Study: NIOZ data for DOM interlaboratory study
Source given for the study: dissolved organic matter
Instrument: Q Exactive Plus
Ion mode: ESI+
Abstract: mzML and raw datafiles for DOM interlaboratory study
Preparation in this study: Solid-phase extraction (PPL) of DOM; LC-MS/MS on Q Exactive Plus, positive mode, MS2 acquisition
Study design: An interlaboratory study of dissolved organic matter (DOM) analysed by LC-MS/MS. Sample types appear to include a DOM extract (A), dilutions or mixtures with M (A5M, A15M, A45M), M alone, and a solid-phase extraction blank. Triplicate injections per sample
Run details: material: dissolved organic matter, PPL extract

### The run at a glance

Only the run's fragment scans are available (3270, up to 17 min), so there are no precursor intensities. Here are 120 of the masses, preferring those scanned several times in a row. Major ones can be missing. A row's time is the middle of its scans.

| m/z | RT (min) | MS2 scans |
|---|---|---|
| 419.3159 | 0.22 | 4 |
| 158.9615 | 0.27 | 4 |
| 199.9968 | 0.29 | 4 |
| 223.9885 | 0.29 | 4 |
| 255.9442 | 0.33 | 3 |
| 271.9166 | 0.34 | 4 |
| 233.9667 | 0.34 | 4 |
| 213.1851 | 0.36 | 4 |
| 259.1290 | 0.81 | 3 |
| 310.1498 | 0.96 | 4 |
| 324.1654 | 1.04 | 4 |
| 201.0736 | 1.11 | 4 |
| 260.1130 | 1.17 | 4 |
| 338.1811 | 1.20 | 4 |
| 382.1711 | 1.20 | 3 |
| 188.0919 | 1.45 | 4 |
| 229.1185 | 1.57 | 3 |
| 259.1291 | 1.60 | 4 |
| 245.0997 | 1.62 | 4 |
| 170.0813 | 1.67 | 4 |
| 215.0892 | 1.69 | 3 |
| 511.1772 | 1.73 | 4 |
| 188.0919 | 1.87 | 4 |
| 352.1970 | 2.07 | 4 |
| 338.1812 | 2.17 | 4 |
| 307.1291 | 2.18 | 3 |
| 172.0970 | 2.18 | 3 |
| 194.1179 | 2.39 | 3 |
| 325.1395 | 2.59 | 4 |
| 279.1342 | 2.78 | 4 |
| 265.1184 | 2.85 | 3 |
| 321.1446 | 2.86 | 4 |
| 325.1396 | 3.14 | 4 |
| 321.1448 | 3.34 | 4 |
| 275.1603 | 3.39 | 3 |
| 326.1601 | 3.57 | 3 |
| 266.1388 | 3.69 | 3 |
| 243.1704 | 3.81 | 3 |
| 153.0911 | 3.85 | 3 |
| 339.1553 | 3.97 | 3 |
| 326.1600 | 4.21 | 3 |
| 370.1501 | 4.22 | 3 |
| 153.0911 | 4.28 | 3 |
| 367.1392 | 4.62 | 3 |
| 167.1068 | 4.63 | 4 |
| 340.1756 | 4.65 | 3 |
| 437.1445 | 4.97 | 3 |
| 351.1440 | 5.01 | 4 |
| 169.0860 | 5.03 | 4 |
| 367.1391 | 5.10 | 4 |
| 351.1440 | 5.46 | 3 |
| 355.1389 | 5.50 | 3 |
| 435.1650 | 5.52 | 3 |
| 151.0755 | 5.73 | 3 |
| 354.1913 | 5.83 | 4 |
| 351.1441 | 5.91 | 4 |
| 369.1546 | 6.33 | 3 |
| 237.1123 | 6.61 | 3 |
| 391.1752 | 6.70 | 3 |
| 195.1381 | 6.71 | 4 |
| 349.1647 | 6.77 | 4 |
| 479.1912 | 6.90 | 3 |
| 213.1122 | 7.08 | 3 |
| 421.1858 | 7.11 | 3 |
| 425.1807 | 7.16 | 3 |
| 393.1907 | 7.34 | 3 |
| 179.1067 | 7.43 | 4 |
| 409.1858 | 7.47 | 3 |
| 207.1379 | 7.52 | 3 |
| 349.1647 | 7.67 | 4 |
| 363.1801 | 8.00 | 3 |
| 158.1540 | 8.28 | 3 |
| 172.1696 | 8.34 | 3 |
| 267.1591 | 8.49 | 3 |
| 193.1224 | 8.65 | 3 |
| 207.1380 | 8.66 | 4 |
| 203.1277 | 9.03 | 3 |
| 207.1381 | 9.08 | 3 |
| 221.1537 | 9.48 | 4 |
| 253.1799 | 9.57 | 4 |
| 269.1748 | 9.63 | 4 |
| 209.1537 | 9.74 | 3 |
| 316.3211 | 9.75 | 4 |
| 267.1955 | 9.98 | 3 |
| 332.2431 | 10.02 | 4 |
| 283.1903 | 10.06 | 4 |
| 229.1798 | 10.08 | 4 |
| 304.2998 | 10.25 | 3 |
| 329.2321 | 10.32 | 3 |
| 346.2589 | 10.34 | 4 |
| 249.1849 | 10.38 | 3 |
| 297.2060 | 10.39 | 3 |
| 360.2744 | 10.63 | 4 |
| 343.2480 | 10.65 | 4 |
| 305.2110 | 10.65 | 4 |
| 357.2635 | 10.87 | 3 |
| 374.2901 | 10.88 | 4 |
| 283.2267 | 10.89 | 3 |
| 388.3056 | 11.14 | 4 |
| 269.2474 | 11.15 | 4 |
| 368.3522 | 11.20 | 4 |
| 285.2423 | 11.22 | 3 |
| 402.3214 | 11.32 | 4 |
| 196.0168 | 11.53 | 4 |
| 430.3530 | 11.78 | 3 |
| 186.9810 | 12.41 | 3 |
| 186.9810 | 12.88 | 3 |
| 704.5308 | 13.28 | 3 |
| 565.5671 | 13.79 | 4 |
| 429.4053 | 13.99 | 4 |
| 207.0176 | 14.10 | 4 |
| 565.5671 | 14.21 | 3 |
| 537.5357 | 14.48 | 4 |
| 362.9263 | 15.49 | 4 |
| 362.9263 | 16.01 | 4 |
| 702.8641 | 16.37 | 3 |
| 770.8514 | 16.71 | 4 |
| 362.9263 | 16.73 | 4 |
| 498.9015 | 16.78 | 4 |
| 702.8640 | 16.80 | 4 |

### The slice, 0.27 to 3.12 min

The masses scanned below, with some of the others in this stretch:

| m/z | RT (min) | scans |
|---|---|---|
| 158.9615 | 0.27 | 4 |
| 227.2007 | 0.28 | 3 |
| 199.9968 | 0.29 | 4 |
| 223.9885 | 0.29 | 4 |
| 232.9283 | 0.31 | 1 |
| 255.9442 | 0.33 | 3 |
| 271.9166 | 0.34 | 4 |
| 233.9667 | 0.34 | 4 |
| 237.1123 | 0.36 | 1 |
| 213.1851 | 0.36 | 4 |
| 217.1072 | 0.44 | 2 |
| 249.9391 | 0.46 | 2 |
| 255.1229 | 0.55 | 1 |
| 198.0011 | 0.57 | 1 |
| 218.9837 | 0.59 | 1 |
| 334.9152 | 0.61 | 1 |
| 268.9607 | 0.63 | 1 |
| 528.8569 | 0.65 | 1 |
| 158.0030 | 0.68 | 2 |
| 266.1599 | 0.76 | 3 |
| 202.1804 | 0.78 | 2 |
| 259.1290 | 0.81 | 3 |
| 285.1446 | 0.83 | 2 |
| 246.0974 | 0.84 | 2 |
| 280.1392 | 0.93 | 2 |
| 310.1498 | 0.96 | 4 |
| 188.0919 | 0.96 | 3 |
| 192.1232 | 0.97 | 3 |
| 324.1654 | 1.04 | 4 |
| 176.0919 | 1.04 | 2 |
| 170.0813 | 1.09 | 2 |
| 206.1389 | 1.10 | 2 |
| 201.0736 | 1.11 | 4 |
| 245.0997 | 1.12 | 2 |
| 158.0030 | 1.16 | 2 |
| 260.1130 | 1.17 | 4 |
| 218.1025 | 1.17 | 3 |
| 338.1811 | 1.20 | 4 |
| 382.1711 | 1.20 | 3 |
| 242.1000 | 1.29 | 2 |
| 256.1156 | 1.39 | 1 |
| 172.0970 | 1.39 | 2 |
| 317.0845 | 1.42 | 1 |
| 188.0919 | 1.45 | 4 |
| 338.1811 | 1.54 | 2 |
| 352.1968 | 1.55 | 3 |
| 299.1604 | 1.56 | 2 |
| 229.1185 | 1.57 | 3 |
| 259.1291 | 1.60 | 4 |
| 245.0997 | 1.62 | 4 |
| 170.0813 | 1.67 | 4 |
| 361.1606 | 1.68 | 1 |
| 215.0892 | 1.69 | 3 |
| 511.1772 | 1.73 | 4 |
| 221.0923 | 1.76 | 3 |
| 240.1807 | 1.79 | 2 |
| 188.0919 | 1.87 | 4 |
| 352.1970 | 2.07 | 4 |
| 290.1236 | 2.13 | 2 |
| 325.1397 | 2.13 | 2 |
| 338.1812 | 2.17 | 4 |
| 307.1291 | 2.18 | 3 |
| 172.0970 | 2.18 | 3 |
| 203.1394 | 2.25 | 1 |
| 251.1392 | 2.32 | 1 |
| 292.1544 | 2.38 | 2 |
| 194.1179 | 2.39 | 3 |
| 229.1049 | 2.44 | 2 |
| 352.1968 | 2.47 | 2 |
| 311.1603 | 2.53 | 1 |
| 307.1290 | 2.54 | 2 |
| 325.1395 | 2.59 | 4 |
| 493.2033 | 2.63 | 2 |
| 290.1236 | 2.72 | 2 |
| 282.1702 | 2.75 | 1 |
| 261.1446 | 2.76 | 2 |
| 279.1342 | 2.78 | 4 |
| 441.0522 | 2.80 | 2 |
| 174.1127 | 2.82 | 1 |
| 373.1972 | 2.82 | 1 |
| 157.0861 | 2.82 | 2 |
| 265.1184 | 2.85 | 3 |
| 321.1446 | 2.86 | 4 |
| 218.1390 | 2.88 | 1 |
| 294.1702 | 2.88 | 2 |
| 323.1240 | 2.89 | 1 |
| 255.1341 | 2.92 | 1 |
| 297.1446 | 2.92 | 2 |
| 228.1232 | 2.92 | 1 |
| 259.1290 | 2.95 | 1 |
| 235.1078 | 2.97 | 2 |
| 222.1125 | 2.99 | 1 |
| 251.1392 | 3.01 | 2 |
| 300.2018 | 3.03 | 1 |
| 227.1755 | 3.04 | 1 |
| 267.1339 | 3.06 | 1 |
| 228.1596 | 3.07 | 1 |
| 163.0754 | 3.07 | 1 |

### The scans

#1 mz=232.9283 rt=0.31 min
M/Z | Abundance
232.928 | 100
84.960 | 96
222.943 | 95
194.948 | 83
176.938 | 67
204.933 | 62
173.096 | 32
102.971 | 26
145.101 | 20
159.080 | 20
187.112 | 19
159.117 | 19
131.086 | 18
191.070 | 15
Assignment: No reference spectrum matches. No formula scored well. Losses from the precursor: CO to 204.933.

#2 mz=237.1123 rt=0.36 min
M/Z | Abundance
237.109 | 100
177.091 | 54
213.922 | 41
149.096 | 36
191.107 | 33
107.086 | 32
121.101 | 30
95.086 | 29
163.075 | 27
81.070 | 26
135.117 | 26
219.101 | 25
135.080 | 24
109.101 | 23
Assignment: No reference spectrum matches. No formula scored well. Losses from the precursor: CH2O2 to 191.107, C2H4O2 to 177.091. By mass alone: 149.096 C10H13O+, 135.117 C10H15+, 121.101 C9H13+, 109.101 C8H13+, 107.086 C8H11+, 95.086 C7H11+, 81.070 C6H9+.

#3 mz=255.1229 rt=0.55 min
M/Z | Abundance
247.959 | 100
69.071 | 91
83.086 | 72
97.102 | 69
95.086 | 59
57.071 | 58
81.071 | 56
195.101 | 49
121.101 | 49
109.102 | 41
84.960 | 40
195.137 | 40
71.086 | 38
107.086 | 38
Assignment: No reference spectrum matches. No formula scored well. Losses from the precursor: C2H4O2 to 195.101. By mass alone: 121.101 C9H13+, 109.102 C8H13+, 107.086 C8H11+, 97.102 C7H13+, 95.086 C7H11+, 83.086 C6H11+, 81.071 C6H9+, 71.086 C5H11+.

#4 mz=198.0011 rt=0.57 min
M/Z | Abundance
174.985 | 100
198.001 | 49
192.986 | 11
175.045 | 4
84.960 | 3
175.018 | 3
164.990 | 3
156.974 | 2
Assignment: Probably not a sample metabolite as such: calcium adduct ion, CaC5H8N3OS+. Confidence 0.53.

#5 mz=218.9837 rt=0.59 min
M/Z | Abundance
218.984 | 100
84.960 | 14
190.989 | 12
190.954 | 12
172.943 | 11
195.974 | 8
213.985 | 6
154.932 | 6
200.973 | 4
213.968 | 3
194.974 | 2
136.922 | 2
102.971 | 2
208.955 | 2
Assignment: Likely inorganic or metal-containing ion. Confidence 0.80.

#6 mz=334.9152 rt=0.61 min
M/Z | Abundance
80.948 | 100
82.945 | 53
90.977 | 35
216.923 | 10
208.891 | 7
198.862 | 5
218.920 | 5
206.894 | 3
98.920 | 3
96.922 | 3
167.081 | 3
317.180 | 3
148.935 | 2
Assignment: Likely inorganic or metal-containing ion. Confidence 0.80.

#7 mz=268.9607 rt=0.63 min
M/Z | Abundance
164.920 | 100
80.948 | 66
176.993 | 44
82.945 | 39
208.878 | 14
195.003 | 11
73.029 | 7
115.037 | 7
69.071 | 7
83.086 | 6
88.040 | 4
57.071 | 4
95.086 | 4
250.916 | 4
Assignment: Likely inorganic or metal-containing ion. Confidence 0.80.

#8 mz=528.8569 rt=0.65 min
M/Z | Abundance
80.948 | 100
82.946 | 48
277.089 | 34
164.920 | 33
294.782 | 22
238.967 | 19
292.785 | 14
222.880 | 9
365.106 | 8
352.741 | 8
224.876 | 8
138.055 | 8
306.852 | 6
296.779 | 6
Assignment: Likely inorganic or metal-containing ion. Confidence 0.80.

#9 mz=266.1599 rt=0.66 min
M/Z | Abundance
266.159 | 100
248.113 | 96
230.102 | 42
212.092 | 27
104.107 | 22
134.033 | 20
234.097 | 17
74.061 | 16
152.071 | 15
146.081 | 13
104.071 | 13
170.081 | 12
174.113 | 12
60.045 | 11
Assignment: C11H24NO6+; most likely C11H24NO6 as [M]+. No structure assigned.

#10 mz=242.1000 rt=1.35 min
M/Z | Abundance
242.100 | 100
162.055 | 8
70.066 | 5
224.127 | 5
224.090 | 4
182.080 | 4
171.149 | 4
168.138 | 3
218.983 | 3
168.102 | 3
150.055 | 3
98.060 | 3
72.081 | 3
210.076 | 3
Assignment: Tentative composition C9H17NNaO5+. Confidence 0.65.
Peaks:
  m/z 70.066 C4H8N+
  m/z 72.081 C4H10N+
  m/z 98.060 C5H8NO+
  m/z 150.055 C8H8NO2+
  m/z 168.102 C9H14NO2+
  m/z 224.090 C9H15NNaO4+ (loss of H2O)
  m/z 242.100 precursor

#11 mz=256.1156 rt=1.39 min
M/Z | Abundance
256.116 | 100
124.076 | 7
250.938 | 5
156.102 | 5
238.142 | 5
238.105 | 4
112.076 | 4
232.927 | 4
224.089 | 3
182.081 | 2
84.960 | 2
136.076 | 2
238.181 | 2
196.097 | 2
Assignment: Tentative composition C10H19NNaO5+. Confidence 0.69.
Peaks:
  m/z 112.076 C6H10NO+
  m/z 124.076 C7H10NO+
  m/z 136.076 C8H10NO+
  m/z 156.102 C8H14NO2+
  m/z 182.081 C9H12NO3+
  m/z 196.097 C10H14NO3+
  m/z 238.105 C10H17NNaO4+ (loss of H2O)
  m/z 256.116 precursor
Structure candidates for C10H19NO5 [M+Na]+, most likely first:
  Hopantenic acid, CC(C)(CO)C(O)C(=O)NCCCC(=O)O (0.08)
  COC1C(CO)OC(C)C(NC(C)=O)C1O (0.03)
  none of these (0.89)

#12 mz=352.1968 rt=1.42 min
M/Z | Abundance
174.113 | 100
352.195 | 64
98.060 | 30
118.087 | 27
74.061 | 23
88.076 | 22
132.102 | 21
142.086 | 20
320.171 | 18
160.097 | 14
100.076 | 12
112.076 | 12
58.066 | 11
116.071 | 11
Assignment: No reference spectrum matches. Tentative formulas, best first: C15H30NO8+ 0.80. Assuming C15H30NO8+: fragment formulas: 320.171 C14H26NO7+, 174.113 C8H16NO3+, 160.097 C7H14NO3+. Losses from the precursor: CH4O to 320.171.

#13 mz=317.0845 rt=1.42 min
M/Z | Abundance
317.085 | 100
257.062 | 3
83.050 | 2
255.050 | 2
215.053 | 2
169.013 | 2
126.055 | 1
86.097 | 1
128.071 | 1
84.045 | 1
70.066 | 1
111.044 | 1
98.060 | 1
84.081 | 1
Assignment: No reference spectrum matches. No formula scored well. By mass alone: 128.071 C6H10NO2+, 126.055 C6H8NO2+, 111.044 C6H7O2+, 98.060 C5H8NO+, 86.097 C5H12N+, 84.081 C5H10N+, 84.045 C4H6NO+, 83.050 C5H7O+. Often a marker: 86.097 (leucine or isoleucine immonium), 84.081 (lysine or pipecolate immonium), 84.045 (glutamate or glutamine fragment); isomers are possible.

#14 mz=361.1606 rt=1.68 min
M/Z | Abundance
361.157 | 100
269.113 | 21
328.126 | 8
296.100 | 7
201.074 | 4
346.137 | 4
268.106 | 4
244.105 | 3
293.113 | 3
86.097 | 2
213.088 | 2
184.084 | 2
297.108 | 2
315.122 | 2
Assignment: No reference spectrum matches. No formula scored well. By mass alone: 86.097 C5H12N+.

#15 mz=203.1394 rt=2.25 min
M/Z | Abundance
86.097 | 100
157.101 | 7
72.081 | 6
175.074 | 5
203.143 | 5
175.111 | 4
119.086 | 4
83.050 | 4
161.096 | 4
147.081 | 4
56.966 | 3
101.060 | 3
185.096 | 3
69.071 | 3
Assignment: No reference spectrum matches. Tentative formulas, best first: C9H19N2O3+ 0.35. By mass alone: 86.097 C5H12N+, 72.081 C4H10N+. Often a marker: 86.097 (leucine or isoleucine immonium); isomers are possible.

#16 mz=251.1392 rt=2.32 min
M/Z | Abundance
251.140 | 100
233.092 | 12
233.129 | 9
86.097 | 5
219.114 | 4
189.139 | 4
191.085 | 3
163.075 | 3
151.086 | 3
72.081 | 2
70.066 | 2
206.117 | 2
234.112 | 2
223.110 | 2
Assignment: Tentative composition C13H19N2O3+. Confidence 0.73.
Peaks:
  m/z 70.066 C4H8N+
  m/z 72.081 C4H10N+
  m/z 86.097 C5H12N+
  m/z 163.075 C10H11O2+ (loss of C3H8N2O)
  m/z 189.139 C12H17N2+ (loss of CH2O3)
  m/z 206.117 C12H16NO2+ (loss of CH3NO)
  m/z 219.114 C12H15N2O2+ (loss of CH4O)
  m/z 233.129 C13H17N2O2+ (loss of H2O)
  m/z 251.140 precursor
Structure candidates, most likely first:
  Heptabarb, CCC1(C2=CCCCCC2)C(=O)NC(=O)NC1=O as [M+H]+ (0.24)
  O=C(NCCc1ccc2c(c1)OCO2)C1CC1 as [M+NH4]+ (0.03)
  Cladosin C (major tautomer), CC(C)=C1NC(=O)C(C(=N)C=CCC(C)O)=C1O as [M+H]+ (0.03)
  none of these (0.70)

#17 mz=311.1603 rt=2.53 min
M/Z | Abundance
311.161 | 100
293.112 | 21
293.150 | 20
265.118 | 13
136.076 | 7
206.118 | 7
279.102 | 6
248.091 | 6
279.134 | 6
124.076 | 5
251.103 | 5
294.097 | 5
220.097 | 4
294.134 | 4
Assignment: Tentative composition C15H23N2O5+. The call may need more than this one scan. Confidence 0.66.
Peaks:
  m/z 124.076 C7H10NO+
  m/z 136.076 C8H10NO+
  m/z 206.118 C12H16NO2+
  m/z 220.097 C12H14NO3+ (loss of C3H9NO2)
  m/z 251.103 C12H15N2O4+ (loss of C3H8O)
  m/z 279.134 C14H19N2O4+ (loss of CH4O)
  m/z 293.150 C15H21N2O4+ (loss of H2O)
  m/z 294.134 C15H20NO5+ (loss of NH3)
  m/z 311.161 precursor

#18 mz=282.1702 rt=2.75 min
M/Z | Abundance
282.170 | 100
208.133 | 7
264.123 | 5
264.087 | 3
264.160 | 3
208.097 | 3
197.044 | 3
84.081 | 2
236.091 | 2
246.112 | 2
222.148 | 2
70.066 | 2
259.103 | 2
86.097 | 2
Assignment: C15H24NO4+; most likely C15H23NO4 as [M+H]+. No structure assigned.

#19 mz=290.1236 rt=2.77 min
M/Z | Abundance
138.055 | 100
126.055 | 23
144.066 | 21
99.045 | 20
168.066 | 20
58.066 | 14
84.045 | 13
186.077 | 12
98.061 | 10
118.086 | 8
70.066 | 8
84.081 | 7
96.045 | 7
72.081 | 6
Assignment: C12H20NO7+; most likely C12H19NO7 as [M+H]+. No structure assigned. Confidence 0.74.
Peaks:
  m/z 58.066 C3H8N+
  m/z 70.066 C4H8N+
  m/z 72.081 C4H10N+
  m/z 84.045 C4H6NO+
  m/z 84.081 C5H10N+
  m/z 96.045 C5H6NO+
  m/z 98.061 C5H8NO+
  m/z 99.045 C5H7O2+
  m/z 118.086 C5H12NO2+
  m/z 126.055 C6H8NO2+
  m/z 138.055 C7H8NO2+
  m/z 144.066 C6H10NO3+
  m/z 168.066 C8H10NO3+
  m/z 186.077 C8H12NO4+
Structure candidates for C12H19NO7 [M+H]+, most likely first:
  CC(=O)N(C(=O)C1CC1)C1C(O)OC(CO)C(O)C1O (in silico) (0.11)
  C=C(C)C(=O)N(C(C)=O)C1C(O)OC(CO)C(O)C1O (in silico) (0.03)
  none of these (0.86)

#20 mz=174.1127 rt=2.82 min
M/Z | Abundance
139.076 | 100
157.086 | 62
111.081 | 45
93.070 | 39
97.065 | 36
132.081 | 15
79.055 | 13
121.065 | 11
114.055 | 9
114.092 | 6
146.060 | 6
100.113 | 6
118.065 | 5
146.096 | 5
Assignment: Ion formula C8H16NO3+; adduct and structure open. Confidence 1.00.
Peaks:
  m/z 79.055 C6H7+
  m/z 93.070 C7H9+
  m/z 97.065 C6H9O+ (loss of C2H7NO2)
  m/z 111.081 C7H11O+ (loss of CH5NO2)
  m/z 121.065 C8H9O+ (loss of 2 H2O + NH3)
  m/z 139.076 C8H11O2+ (loss of H2O + NH3)
  m/z 157.086 C8H13O3+ (loss of NH3)

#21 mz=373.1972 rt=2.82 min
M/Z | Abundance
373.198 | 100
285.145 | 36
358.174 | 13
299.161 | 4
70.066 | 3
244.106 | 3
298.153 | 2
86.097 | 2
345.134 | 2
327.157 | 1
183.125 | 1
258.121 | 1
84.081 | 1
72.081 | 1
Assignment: C17H29N2O7+; most likely C17H28N2O7 as [M+H]+. No structure assigned. Confidence 0.91. Class: Carboxylic acids and derivatives.
Peaks:
  m/z 70.066 C4H8N+
  m/z 86.097 C5H12N+
  m/z 285.145 C13H21N2O5+ (loss of C4H8O2)
  m/z 299.161 C14H23N2O5+ (loss of C3H6O2)
  m/z 327.157 C15H23N2O6+ (loss of C2H6O)
  m/z 358.174 C16H26N2O7+•
  m/z 373.198 precursor

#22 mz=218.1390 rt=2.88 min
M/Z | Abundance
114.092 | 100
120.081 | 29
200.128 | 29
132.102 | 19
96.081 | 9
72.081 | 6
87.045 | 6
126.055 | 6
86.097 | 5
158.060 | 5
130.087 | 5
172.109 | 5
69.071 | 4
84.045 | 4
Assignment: Ion formula C10H20NO4+; adduct and structure open. Confidence 1.00.
Peaks:
  m/z 69.071 C5H9+
  m/z 72.081 C4H10N+
  m/z 84.045 C4H6NO+
  m/z 86.097 C5H12N+
  m/z 87.045 C4H7O2+
  m/z 96.081 C6H10N+
  m/z 114.092 C6H12NO+
  m/z 120.081 C8H10N+
  m/z 130.087 C6H12NO2+ (loss of C4H8O2)
  m/z 132.102 C6H14NO2+ (loss of C4H6O2)
  m/z 200.128 C10H18NO3+ (loss of H2O)

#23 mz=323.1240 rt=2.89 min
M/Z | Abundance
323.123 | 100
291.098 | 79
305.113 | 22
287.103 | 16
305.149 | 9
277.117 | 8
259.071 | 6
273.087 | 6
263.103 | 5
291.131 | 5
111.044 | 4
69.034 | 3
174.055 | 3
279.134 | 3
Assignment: Ion formula C15H19N2O6+; adduct and structure open. Confidence 0.99.
Peaks:
  m/z 69.034 C4H5O+
  m/z 111.044 C6H7O2+
  m/z 174.055 C10H8NO2+
  m/z 263.103 C13H15N2O4+ (loss of C2H4O2)
  m/z 273.087 C14H13N2O4+
  m/z 287.103 C15H15N2O4+ (loss of 2 H2O)
  m/z 291.098 C14H15N2O5+ (loss of CH4O)
  m/z 323.123 precursor

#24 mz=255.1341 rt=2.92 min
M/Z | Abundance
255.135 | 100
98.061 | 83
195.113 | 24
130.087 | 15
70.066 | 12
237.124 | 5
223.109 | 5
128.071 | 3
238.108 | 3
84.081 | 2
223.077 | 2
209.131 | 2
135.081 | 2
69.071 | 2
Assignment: C12H19N2O4+; most likely C12H18N2O4 as [M+H]+. No structure assigned. Confidence 0.71. Class: Carboxylic acids and derivatives.
Peaks:
  m/z 70.066 C4H8N+
  m/z 98.061 C5H8NO+
  m/z 130.087 C6H12NO2+
  m/z 195.113 C10H15N2O2+ (loss of C2H4O2)
  m/z 223.109 C11H15N2O3+ (loss of CH4O)
  m/z 237.124 C12H17N2O3+ (loss of H2O)
  m/z 255.135 precursor
Structure candidates for C12H18N2O4 [M+H]+, most likely first:
  COC(=O)C1CCCN1C(=O)C1CCCC(=O)N1 (0.27)
  none of these (0.73)

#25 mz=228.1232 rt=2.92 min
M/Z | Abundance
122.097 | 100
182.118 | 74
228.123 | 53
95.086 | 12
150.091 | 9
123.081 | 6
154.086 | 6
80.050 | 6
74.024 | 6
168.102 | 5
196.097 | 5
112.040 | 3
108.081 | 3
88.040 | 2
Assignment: C11H18NO4+; most likely C11H17NO4 as [M+H]+. No structure assigned. Confidence 0.91.
Peaks:
  m/z 74.024 C2H4NO2+
  m/z 80.050 C5H6N+
  m/z 95.086 C7H11+
  m/z 122.097 C8H12N+
  m/z 123.081 C8H11O+
  m/z 150.091 C9H12NO+ (loss of C2H6O3)
  m/z 154.086 C8H12NO2+ (loss of C3H6O2)
  m/z 168.102 C9H14NO2+ (loss of C2H4O2)
  m/z 182.118 C10H16NO2+ (loss of CH2O2)
  m/z 196.097 C10H14NO3+ (loss of CH4O)
  m/z 228.123 precursor
Structure candidates for C11H17NO4 [M+H]+, most likely first:
  C=C(C)C1CNC(C(=O)O)C1CC(=O)OC (in silico) (0.15)
  none of these (0.85)

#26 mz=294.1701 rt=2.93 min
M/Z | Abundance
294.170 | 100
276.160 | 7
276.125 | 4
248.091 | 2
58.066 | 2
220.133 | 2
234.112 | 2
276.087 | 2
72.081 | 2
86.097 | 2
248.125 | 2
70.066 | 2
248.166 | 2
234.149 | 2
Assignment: Ion formula C16H24NO4+; adduct and structure open. Confidence 0.98.
Peaks:
  m/z 58.066 C3H8N+
  m/z 70.066 C4H8N+
  m/z 72.081 C4H10N+
  m/z 86.097 C5H12N+
  m/z 220.133 C13H18NO2+ (loss of C3H6O2)
  m/z 234.149 C14H20NO2+ (loss of C2H4O2)
  m/z 248.166 C15H22NO2+ (loss of CH2O2)
  m/z 276.160 C16H22NO3+ (loss of H2O)
  m/z 294.170 precursor

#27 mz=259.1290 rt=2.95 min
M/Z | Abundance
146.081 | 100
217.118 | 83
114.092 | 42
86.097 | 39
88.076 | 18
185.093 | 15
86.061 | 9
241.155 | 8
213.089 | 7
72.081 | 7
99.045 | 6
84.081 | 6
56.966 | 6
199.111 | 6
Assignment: C11H19N2O5+; most likely C11H18N2O5 as [M+H]+. No structure assigned. Confidence 0.83.
Peaks:
  m/z 72.081 C4H10N+
  m/z 84.081 C5H10N+
  m/z 86.061 C4H8NO+
  m/z 86.097 C5H12N+
  m/z 88.076 C4H10NO+
  m/z 99.045 C5H7O2+
  m/z 114.092 C6H12NO+
  m/z 146.081 C6H12NO3+
  m/z 185.093 C8H13N2O3+ (loss of C3H6O2)
  m/z 217.118 C9H17N2O4+ (loss of C2H2O)

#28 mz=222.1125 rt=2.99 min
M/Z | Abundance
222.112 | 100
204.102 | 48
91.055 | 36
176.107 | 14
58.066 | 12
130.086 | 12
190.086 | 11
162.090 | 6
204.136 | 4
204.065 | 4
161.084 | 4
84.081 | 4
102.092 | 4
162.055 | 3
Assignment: C12H16NO3+; most likely C12H15NO3 as [M+H]+. No structure assigned. Confidence 0.89.
Peaks:
  m/z 58.066 C3H8N+
  m/z 84.081 C5H10N+
  m/z 91.055 C7H7+
  m/z 102.092 C5H12NO+
  m/z 130.086 C6H12NO2+ (loss of C6H4O)
  m/z 162.055 C9H8NO2+ (loss of C3H8O)
  m/z 176.107 C11H14NO+ (loss of CH2O2)
  m/z 190.086 C11H12NO2+ (loss of CH4O)
  m/z 204.102 C12H14NO2+ (loss of H2O)
  m/z 222.112 precursor

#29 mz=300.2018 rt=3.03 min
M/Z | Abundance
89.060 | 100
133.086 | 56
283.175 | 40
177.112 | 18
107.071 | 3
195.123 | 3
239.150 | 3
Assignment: Best structure, with high confidence: Hexaethylene glycol, OCCOCCOCCOCCOCCOCCO (C12H26O7, [M+NH4]+). Confidence 0.95. Class: Organooxygen compounds.
Peaks:
  m/z 89.060 C4H9O2+ from *CCOCCO
  m/z 133.086 C6H13O3+ from *CCOCCOCCO
  m/z 283.175 C12H27O7+ (loss of NH3)
Structure candidates for C12H26O7 [M+NH4]+, most likely first:
  Hexaethylene glycol, OCCOCCOCCOCCOCCOCCO (0.95)
  none of these (0.05)

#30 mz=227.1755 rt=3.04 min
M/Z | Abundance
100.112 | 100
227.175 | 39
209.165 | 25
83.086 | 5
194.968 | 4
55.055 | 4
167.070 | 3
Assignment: Ion formula C12H23N2O2+; adduct and structure open. Confidence 1.00.
Peaks:
  m/z 83.086 C6H11+
  m/z 100.112 C6H14N+
  m/z 209.165 C12H21N2O+ (loss of H2O)
  m/z 227.175 precursor

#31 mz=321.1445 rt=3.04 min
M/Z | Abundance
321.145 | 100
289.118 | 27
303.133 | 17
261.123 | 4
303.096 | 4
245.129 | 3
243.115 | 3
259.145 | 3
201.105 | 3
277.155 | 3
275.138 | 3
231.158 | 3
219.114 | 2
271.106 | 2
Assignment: Ion formula C16H21N2O5+; adduct and structure open. Confidence 0.99.
Peaks:
  m/z 219.114 C12H15N2O2+
  m/z 243.115 C14H15N2O2+ (loss of C2H6O3)
  m/z 245.129 C14H17N2O2+ (loss of C2H4O3)
  m/z 259.145 C15H19N2O2+ (loss of CH2O3)
  m/z 277.155 C15H21N2O3+ (loss of CO2)
  m/z 289.118 C15H17N2O4+ (loss of CH4O)
  m/z 321.145 precursor

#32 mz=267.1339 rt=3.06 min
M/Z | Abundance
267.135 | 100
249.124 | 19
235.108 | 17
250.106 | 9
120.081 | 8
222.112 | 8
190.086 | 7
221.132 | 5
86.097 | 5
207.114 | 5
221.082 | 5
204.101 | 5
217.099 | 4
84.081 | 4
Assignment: C13H19N2O4+; most likely C13H18N2O4 as [M+H]+. No structure assigned. Confidence 0.76.
Peaks:
  m/z 84.081 C5H10N+
  m/z 86.097 C5H12N+
  m/z 120.081 C8H10N+
  m/z 190.086 C11H12NO2+ (loss of C2H7NO2)
  m/z 207.114 C11H15N2O2+ (loss of C2H4O2)
  m/z 221.082 C12H13O4+ (loss of CH6N2)
  m/z 222.112 C12H16NO3+ (loss of CH3NO)
  m/z 235.108 C12H15N2O3+ (loss of CH4O)
  m/z 249.124 C13H17N2O3+ (loss of H2O)
  m/z 267.135 precursor

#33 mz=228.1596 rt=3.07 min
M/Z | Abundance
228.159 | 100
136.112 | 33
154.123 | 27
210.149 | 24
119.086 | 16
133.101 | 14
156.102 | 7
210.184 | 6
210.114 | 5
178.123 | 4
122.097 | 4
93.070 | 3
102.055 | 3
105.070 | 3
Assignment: C12H22NO3+; most likely C12H21NO3 as [M+H]+. No structure assigned. Confidence 0.95.
Peaks:
  m/z 93.070 C7H9+
  m/z 102.055 C4H8NO2+
  m/z 105.070 C8H9+
  m/z 119.086 C9H11+
  m/z 122.097 C8H12N+
  m/z 133.101 C10H13+
  m/z 136.112 C9H14N+ (loss of C3H8O3)
  m/z 154.123 C9H16NO+ (loss of C3H6O2)
  m/z 156.102 C8H14NO2+ (loss of C4H8O)
  m/z 178.123 C11H16NO+
  m/z 210.149 C12H20NO2+ (loss of H2O)
  m/z 228.159 precursor

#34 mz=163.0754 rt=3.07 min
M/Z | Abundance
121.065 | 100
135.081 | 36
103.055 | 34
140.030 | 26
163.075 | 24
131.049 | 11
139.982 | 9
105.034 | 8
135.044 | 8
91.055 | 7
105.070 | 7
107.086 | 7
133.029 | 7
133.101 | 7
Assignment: Ion formula C10H11O2+; adduct and structure open. Confidence 1.00.
Peaks:
  m/z 91.055 C7H7+ (loss of C3H4O2)
  m/z 103.055 C8H7+ (loss of C2H4O2)
  m/z 105.034 C7H5O+ (loss of C3H6O)
  m/z 105.070 C8H9+ (loss of C2H2O2)
  m/z 107.086 C8H11+ (loss of C2O2)
  m/z 121.065 C8H9O+ (loss of C2H2O)
  m/z 131.049 C9H7O+ (loss of CH4O)
  m/z 133.029 C8H5O2+ (loss of C2H6)
  m/z 135.044 C8H7O2+ (loss of C2H4)
  m/z 135.081 C9H11O+ (loss of CO)
  m/z 163.075 precursor

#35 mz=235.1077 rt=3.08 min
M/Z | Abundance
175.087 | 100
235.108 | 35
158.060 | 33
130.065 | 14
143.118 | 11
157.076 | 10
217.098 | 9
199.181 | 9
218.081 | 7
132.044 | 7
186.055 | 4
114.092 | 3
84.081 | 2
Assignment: Ion formula C12H15N2O3+; adduct and structure open. Confidence 1.00.
Peaks:
  m/z 130.065 C9H8N+
  m/z 132.044 C8H6NO+
  m/z 157.076 C10H9N2+ (loss of C2H6O3)
  m/z 158.060 C10H8NO+ (loss of C2H7NO2)
  m/z 175.087 C10H11N2O+ (loss of C2H4O2)
  m/z 217.098 C12H13N2O2+ (loss of H2O)
  m/z 218.081 C12H12NO3+ (loss of NH3)
  m/z 235.108 precursor

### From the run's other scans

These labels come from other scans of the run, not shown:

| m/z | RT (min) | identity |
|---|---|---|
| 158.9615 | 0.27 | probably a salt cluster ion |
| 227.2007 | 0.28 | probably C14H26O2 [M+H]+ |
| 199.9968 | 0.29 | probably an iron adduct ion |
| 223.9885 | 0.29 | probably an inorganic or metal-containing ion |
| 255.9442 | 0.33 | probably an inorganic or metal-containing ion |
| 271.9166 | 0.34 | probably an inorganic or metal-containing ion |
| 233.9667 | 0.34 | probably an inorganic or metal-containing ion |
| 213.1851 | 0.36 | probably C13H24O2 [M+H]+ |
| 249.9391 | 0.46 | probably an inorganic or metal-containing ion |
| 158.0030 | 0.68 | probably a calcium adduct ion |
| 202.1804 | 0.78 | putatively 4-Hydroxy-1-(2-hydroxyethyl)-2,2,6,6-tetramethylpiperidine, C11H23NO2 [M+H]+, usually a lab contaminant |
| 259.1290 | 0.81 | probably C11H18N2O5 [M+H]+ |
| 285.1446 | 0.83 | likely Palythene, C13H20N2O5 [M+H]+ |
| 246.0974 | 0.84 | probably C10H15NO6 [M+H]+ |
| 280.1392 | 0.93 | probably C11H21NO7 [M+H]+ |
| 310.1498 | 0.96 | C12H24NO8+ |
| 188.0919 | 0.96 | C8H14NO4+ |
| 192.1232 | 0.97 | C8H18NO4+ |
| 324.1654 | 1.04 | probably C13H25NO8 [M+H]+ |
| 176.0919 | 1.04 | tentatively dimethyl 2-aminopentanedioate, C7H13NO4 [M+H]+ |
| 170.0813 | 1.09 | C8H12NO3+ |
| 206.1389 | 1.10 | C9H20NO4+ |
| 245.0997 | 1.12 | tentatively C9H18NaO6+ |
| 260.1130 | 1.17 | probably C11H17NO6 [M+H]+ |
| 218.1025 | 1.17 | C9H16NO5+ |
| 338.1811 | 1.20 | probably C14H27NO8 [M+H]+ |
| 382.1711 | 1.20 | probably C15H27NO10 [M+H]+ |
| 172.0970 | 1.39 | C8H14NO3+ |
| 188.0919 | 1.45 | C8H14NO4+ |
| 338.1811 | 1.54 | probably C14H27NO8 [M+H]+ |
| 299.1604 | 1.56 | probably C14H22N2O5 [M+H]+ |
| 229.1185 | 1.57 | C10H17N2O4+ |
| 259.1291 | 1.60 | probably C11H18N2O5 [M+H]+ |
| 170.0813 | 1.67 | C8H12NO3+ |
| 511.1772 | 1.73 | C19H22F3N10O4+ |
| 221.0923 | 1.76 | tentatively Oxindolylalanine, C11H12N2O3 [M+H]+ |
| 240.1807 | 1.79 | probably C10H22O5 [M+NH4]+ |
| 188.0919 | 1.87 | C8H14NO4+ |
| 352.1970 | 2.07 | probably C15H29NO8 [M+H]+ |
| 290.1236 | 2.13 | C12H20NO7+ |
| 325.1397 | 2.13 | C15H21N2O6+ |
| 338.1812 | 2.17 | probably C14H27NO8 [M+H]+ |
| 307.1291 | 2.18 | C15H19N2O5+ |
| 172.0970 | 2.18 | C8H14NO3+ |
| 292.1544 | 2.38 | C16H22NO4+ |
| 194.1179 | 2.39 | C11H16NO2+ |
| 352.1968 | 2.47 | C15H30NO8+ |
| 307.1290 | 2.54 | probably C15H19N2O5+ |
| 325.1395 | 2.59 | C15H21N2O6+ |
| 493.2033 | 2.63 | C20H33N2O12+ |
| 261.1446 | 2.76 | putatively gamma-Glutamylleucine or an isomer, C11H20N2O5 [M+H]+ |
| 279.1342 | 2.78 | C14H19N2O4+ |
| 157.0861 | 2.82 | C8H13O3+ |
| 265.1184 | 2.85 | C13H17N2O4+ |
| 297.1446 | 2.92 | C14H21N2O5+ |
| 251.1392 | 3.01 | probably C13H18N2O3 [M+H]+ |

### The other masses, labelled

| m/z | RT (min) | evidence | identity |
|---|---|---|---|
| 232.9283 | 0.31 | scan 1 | unlabelled |
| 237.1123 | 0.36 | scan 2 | unlabelled |
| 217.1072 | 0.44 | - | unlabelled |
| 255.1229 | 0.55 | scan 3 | unlabelled |
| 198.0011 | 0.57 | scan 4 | probably a calcium adduct ion |
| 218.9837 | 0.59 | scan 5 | probably an inorganic or metal-containing ion |
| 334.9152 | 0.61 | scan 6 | probably an inorganic or metal-containing ion |
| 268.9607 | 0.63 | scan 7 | probably an inorganic or metal-containing ion |
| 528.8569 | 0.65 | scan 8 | probably an inorganic or metal-containing ion |
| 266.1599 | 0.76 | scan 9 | probably C11H24NO6 [M]+ |
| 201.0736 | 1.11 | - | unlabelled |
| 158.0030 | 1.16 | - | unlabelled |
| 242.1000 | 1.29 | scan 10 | tentatively C9H17NNaO5+ |
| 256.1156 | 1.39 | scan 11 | tentatively C10H19NNaO5+ |
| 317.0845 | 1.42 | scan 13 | unlabelled |
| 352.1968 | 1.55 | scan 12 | unlabelled |
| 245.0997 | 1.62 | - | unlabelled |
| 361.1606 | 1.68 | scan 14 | unlabelled |
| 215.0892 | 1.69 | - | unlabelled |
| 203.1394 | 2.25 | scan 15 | unlabelled |
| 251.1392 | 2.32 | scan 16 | tentatively C13H19N2O3+ |
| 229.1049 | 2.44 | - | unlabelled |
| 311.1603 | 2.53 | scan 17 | tentatively C15H23N2O5+ |
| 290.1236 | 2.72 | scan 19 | probably C12H19NO7 [M+H]+ |
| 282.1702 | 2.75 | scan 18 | probably C15H23NO4 [M+H]+ |
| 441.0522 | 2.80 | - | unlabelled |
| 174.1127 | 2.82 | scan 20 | C8H16NO3+ |
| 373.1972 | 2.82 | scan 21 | probably C17H28N2O7 [M+H]+ |
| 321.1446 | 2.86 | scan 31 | C16H21N2O5+ |
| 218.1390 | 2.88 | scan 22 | C10H20NO4+ |
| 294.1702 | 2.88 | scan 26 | C16H24NO4+ |
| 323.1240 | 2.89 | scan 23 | C15H19N2O6+ |
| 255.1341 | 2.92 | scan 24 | probably C12H18N2O4 [M+H]+ |
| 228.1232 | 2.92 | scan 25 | probably C11H17NO4 [M+H]+ |
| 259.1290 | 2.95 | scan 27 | probably C11H18N2O5 [M+H]+ |
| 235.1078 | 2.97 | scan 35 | C12H15N2O3+ |
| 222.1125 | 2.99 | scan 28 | probably C12H15NO3 [M+H]+ |
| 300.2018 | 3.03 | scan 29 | Hexaethylene glycol, C12H26O7 [M+NH4]+, usually a lab contaminant |
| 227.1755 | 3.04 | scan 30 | C12H23N2O2+ |
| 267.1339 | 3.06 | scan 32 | probably C13H18N2O4 [M+H]+ |
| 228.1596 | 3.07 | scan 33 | probably C12H21NO3 [M+H]+ |
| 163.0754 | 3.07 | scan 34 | C10H11O2+ |